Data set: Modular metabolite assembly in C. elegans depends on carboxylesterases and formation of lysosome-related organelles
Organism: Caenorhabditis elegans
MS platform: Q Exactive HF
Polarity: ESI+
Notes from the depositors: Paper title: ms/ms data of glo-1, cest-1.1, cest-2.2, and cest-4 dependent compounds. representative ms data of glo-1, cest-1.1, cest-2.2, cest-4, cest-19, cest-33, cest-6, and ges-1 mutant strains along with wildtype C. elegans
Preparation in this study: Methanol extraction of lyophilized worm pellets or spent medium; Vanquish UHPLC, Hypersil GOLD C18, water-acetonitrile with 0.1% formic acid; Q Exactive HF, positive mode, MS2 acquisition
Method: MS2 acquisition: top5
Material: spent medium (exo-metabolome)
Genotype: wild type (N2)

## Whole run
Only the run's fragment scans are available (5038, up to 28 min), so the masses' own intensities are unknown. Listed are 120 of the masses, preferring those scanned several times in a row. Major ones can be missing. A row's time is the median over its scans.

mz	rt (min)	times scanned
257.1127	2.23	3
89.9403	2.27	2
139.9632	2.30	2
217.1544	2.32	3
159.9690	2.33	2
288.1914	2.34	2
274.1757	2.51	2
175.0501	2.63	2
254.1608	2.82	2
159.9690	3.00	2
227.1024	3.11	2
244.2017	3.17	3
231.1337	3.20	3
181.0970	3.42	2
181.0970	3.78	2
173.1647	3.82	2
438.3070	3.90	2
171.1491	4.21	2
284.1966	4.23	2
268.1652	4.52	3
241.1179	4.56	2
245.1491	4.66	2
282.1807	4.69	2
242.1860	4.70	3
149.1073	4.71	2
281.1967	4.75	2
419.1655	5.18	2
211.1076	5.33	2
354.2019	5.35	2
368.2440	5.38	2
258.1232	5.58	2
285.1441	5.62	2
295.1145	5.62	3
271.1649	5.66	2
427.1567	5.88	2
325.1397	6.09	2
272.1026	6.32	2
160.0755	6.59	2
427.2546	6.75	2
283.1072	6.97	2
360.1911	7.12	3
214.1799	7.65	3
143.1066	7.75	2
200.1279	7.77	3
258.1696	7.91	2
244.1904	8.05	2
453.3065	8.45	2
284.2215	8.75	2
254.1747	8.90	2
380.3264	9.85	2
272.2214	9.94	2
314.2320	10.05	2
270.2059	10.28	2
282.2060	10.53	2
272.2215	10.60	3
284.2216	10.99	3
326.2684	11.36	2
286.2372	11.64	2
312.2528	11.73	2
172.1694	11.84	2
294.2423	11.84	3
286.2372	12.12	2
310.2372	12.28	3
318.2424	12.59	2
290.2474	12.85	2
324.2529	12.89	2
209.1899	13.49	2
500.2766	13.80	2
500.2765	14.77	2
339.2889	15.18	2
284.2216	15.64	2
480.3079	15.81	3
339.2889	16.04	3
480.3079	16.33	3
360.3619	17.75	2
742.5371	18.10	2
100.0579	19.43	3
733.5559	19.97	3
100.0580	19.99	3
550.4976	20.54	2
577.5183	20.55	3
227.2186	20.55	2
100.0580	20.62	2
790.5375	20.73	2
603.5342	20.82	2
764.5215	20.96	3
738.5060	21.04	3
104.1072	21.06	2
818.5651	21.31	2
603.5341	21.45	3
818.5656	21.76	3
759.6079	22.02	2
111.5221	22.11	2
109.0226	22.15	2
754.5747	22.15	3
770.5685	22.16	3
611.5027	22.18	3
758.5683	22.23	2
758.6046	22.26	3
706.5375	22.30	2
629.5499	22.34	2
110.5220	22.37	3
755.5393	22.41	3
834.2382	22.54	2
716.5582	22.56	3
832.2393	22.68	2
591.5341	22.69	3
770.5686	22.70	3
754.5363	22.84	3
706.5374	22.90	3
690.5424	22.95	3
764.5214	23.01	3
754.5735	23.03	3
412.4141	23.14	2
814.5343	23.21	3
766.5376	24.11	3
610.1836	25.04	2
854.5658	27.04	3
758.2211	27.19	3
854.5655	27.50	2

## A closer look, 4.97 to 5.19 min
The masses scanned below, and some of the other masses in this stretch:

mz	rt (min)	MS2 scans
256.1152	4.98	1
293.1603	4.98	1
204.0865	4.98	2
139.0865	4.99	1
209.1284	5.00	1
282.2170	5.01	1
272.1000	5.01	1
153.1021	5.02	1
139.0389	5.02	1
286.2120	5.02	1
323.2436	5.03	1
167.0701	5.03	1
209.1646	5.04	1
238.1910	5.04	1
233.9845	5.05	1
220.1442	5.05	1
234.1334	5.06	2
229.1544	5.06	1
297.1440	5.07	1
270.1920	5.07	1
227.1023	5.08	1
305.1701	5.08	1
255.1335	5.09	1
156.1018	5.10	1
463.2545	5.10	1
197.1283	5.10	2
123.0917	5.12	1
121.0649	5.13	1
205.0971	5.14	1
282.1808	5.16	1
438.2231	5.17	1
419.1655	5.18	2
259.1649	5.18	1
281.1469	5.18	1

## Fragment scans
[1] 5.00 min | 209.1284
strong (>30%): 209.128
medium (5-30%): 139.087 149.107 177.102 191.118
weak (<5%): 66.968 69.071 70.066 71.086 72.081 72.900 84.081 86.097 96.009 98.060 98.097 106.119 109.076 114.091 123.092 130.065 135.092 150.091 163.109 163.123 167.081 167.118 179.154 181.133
Best ion formula, uncertain: C11H17N2O2+. Confidence 0.63.
Peaks:
  209.128 precursor
  191.118 C11H15N2O+ (loss of H2O)
  181.133 C10H17N2O+ (loss of CO)
  177.102 C10H13N2O+ (loss of CH4O)
  167.118 C9H15N2O+ (loss of C2H2O)
  163.123 C10H15N2+ (loss of CH2O2)
  150.091 C9H12NO+ (loss of C2H5NO)
  149.107 C9H13N2+ (loss of C2H4O2)
  139.087 C7H11N2O+ (loss of C4H6O)
  135.092 C8H11N2+ (loss of C3H6O2)
  130.065 C9H8N+
  123.092 C7H11N2+ (loss of C4H6O2)
  109.076 C6H9N2+
  98.097 C6H12N+
  86.097 C5H12N+
  84.081 C5H10N+
  72.081 C4H10N+
  71.086 C5H11+
  70.066 C4H8N+
  69.071 C5H9+

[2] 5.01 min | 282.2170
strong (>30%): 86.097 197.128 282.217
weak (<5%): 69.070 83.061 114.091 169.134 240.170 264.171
Likely formula C15H27N3O2 ([M+H]+, ion C15H28N3O2+). Confidence 0.83.
Possible structures for C15H27N3O2 [M+H]+ (probability):
  CC1NC(=O)NC1CCCCCC(=O)N1CCCCC1 (in silico), p=0.12
  other, p=0.88
Peaks:
  282.217 precursor
  197.128 C10H17N2O2+ (loss of C5H11N)
  114.091 C6H12NO+
  86.097 C5H12N+

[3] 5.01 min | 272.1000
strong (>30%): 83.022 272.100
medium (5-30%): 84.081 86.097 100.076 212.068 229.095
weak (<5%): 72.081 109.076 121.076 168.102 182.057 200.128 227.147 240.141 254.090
Likely formula C12H15N3O3 ([M+Na]+, ion C12H15N3NaO3+). Confidence 0.82.
Peaks:
  272.100 precursor
  229.095 C11H14N2NaO2+ (loss of HNCO)
  212.068 C11H11NNaO2+ (loss of CH4N2O)
  121.076 C7H9N2+
  100.076 C5H10NO+
  86.097 C5H12N+
  84.081 C5H10N+

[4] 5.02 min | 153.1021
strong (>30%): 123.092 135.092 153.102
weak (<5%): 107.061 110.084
Likely formula C8H12N2O ([M+H]+, ion C8H13N2O+). Confidence 0.96.
Peaks:
  153.102 precursor
  135.092 C8H11N2+ (loss of H2O)
  123.092 C7H11N2+ (loss of CH2O)

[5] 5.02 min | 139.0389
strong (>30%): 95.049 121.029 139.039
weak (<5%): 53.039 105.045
Likely formula C7H6O3 ([M+H]+, ion C7H7O3+). Confidence 0.98.
Possible structures for C7H6O3 [M+H]+ (probability):
  4-Hydroxybenzoic acid, O=C(O)c1ccc(O)cc1, p=0.34
  Salicylic acid, O=C(O)c1ccccc1O, p=0.10
  other, p=0.56
Peaks:
  139.039 precursor
  121.029 C7H5O2+ (loss of H2O)
  95.049 C6H7O+ (loss of CO2)
  53.039 C4H5+ (loss of C3H2O3)

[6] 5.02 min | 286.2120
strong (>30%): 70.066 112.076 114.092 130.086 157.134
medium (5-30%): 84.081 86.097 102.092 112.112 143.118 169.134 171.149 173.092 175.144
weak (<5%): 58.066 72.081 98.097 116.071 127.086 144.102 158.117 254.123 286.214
Best ion formula, uncertain: C14H28N3O3+. Confidence 0.78.
Peaks:
  286.214 precursor
  175.144 C8H19N2O2+
  173.092 C7H13N2O3+
  171.149 C9H19N2O+
  169.134 C9H17N2O+
  157.134 C8H17N2O+
  144.102 C7H14NO2+
  143.118 C7H15N2O+
  130.086 C6H12NO2+
  114.092 C6H12NO+
  112.112 C7H14N+
  112.076 C6H10NO+
  102.092 C5H12NO+
  86.097 C5H12N+
  84.081 C5H10N+
  70.066 C4H8N+

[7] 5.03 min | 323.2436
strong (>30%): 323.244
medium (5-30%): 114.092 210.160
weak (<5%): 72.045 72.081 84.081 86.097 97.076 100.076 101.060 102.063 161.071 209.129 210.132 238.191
Best ion formula, uncertain: C17H31N4O2+. This ion alone may not settle the call. Confidence 0.78.
Peaks:
  323.244 precursor
  210.160 C11H20N3O+
  209.129 C11H17N2O2+
  114.092 C6H12NO+
  101.060 C5H9O2+
  100.076 C5H10NO+
  97.076 C5H9N2+
  86.097 C5H12N+
  72.081 C4H10N+
  72.045 C3H6NO+

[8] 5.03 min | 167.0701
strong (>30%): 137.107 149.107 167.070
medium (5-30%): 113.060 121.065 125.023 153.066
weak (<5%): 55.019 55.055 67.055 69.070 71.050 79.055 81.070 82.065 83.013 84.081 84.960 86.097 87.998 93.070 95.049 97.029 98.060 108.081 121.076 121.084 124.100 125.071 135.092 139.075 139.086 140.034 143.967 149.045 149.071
Likely formula C9H10O3 ([M+H]+, ion C9H11O3+).

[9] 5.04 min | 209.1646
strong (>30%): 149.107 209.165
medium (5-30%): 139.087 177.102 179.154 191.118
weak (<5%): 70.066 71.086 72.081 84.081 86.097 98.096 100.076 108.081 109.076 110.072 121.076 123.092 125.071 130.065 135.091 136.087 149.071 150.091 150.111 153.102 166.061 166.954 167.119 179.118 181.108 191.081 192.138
Best ion formula, uncertain: C12H21N2O+. Confidence 0.63.
Peaks:
  209.165 precursor
  179.154 C11H19N2+ (loss of CH2O)
  153.102 C8H13N2O+ (loss of C4H8)
  150.091 C9H12NO+ (loss of C3H9N)
  149.107 C9H13N2+ (loss of C3H8O)
  139.087 C7H11N2O+ (loss of C5H10)
  121.076 C7H9N2+ (loss of C5H12O)
  109.076 C6H9N2+
  86.097 C5H12N+
  84.081 C5H10N+
  72.081 C4H10N+
  71.086 C5H11+
  70.066 C4H8N+

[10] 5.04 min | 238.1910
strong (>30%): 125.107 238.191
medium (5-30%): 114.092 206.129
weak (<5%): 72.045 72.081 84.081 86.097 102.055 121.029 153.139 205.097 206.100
Best ion formula, uncertain: C13H24N3O+. Confidence 0.58.
Peaks:
  238.191 precursor
  125.107 C7H13N2+
  114.092 C6H12NO+
  86.097 C5H12N+
  72.081 C4H10N+
  72.045 C3H6NO+

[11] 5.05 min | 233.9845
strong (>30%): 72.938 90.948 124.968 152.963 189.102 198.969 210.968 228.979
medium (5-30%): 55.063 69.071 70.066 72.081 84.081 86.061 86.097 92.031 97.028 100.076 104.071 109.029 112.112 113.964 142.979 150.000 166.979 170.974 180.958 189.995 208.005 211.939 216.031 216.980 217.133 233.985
No confident match or formula.

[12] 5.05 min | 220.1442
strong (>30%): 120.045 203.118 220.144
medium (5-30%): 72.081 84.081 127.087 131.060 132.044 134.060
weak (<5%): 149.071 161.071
Likely formula C12H17N3O ([M+H]+, ion C12H18N3O+). Confidence 0.96.
Peaks:
  220.144 precursor
  203.118 C12H15N2O+ (loss of NH3)
  161.071 C9H9N2O+ (loss of C3H9N)
  134.060 C8H8NO+ (loss of C4H10N2)
  132.044 C8H6NO+ (loss of C4H12N2)
  131.060 C8H7N2+ (loss of C4H11NO)
  127.087 C6H11N2O+ (loss of C6H7N)
  120.045 C7H6NO+
  84.081 C5H10N+
  72.081 C4H10N+

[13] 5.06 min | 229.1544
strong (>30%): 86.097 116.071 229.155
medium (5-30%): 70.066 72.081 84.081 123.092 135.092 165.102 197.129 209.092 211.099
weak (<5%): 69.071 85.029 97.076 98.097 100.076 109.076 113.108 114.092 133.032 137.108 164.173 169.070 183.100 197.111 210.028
Likely formula C11H20N2O3 ([M+H]+, ion C11H21N2O3+). Confidence 0.96. Class: Carboxylic acids and derivatives.
Possible structures for C11H20N2O3 [M+H]+ (probability):
  H-Ile-Pro-OH, CCC(C)C(N)C(=O)N1CCCC1C(=O)O, p=0.08
  Leucylproline, CC(C)CC(N)C(=O)N1CCCC1C(=O)O, p=0.07
  other, p=0.85
Peaks:
  229.155 precursor
  197.129 C10H17N2O2+ (loss of CH4O)
  165.102 C9H13N2O+
  135.092 C8H11N2+
  123.092 C7H11N2+
  116.071 C5H10NO2+
  114.092 C6H12NO+
  113.108 C6H13N2+
  86.097 C5H12N+
  84.081 C5H10N+
  72.081 C4H10N+
  70.066 C4H8N+

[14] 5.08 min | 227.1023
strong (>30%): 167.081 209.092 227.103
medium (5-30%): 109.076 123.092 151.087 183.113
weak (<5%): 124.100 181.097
Likely formula C10H14N2O4 ([M+H]+, ion C10H15N2O4+). Confidence 0.79.
Peaks:
  227.103 precursor
  209.092 C10H13N2O3+ (loss of H2O)
  183.113 C9H15N2O2+ (loss of CO2)
  167.081 C8H11N2O2+ (loss of C2H4O2)
  151.087 C8H11N2O+ (loss of C2H4O3)
  123.092 C7H11N2+
  109.076 C6H9N2+

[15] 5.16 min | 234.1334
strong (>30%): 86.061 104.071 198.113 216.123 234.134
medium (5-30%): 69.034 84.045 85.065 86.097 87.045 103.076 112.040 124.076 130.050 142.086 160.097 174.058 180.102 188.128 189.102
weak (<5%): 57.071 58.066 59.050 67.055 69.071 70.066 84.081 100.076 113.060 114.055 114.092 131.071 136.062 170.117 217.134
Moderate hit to Hopantenic acid, CC(C)(CO)C(O)C(=O)NCCCC(=O)O; C10H19NO5 as [M+H]+. The formula is firmer than the structure.
Peaks:
  234.134 precursor
  216.123 C10H18NO4+ (loss of H2O)
  198.113 C10H16NO3+ (loss of 2 H2O)
  180.102 C10H14NO2+ (loss of 3 H2O)
  131.071 C6H11O3+
  130.050 C5H8NO3+
  113.060 C6H9O2+
  112.040 C5H6NO2+
  104.071 C4H10NO2+
  103.076 C5H11O2+
  87.045 C4H7O2+
  86.061 C4H8NO+
  85.065 C5H9O+
  84.045 C4H6NO+
  69.071 C5H9+
  69.034 C4H5O+
  67.055 C5H7+
  59.050 C3H7O+
  57.071 C4H9+

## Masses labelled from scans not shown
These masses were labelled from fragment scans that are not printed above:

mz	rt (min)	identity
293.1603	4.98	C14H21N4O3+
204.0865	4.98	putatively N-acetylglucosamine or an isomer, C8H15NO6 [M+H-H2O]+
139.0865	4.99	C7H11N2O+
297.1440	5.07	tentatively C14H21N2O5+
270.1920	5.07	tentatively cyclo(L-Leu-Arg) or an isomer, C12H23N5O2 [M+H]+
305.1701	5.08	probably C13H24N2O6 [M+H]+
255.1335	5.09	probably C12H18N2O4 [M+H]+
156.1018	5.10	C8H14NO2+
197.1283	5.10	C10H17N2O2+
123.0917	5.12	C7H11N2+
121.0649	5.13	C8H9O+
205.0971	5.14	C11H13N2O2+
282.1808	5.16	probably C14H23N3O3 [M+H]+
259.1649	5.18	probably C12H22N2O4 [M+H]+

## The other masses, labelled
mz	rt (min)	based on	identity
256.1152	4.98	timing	probably [M+Na]+ of the molecule that gives 234.1334 (tentatively Hopantenic acid or an isomer)
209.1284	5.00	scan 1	tentatively C11H17N2O2+
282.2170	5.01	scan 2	probably C15H27N3O2 [M+H]+
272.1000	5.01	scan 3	probably C12H15N3O3 [M+Na]+
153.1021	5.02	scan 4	probably C8H12N2O [M+H]+
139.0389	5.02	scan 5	probably C7H6O3 [M+H]+
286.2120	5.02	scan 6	tentatively C14H28N3O3+
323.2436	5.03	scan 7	tentatively C17H31N4O2+
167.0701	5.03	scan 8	probably C9H10O3 [M+H]+
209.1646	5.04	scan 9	tentatively C12H21N2O+
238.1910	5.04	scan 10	tentatively C13H24N3O+
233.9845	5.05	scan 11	not assigned
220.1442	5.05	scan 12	probably C12H17N3O [M+H]+
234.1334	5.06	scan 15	tentatively Hopantenic acid or an isomer, C10H19NO5 [M+H]+
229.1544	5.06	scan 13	probably C11H20N2O3 [M+H]+
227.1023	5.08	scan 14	probably C10H14N2O4 [M+H]+
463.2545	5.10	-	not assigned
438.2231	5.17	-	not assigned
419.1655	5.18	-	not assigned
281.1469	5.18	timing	probably [M+Na]+ of the molecule that gives 259.1649 (C12H22N2O4)

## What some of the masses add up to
- At 5.06 min, 2 masses probably come from one molecule, tentatively Hopantenic acid or an isomer (C10H19NO5): 234.1334 [M+H]+ and 256.1152 [M+Na]+.
- At 5.18 min, 2 masses probably come from one molecule, C12H22N2O4: 259.1649 [M+H]+ and 281.1469 [M+Na]+.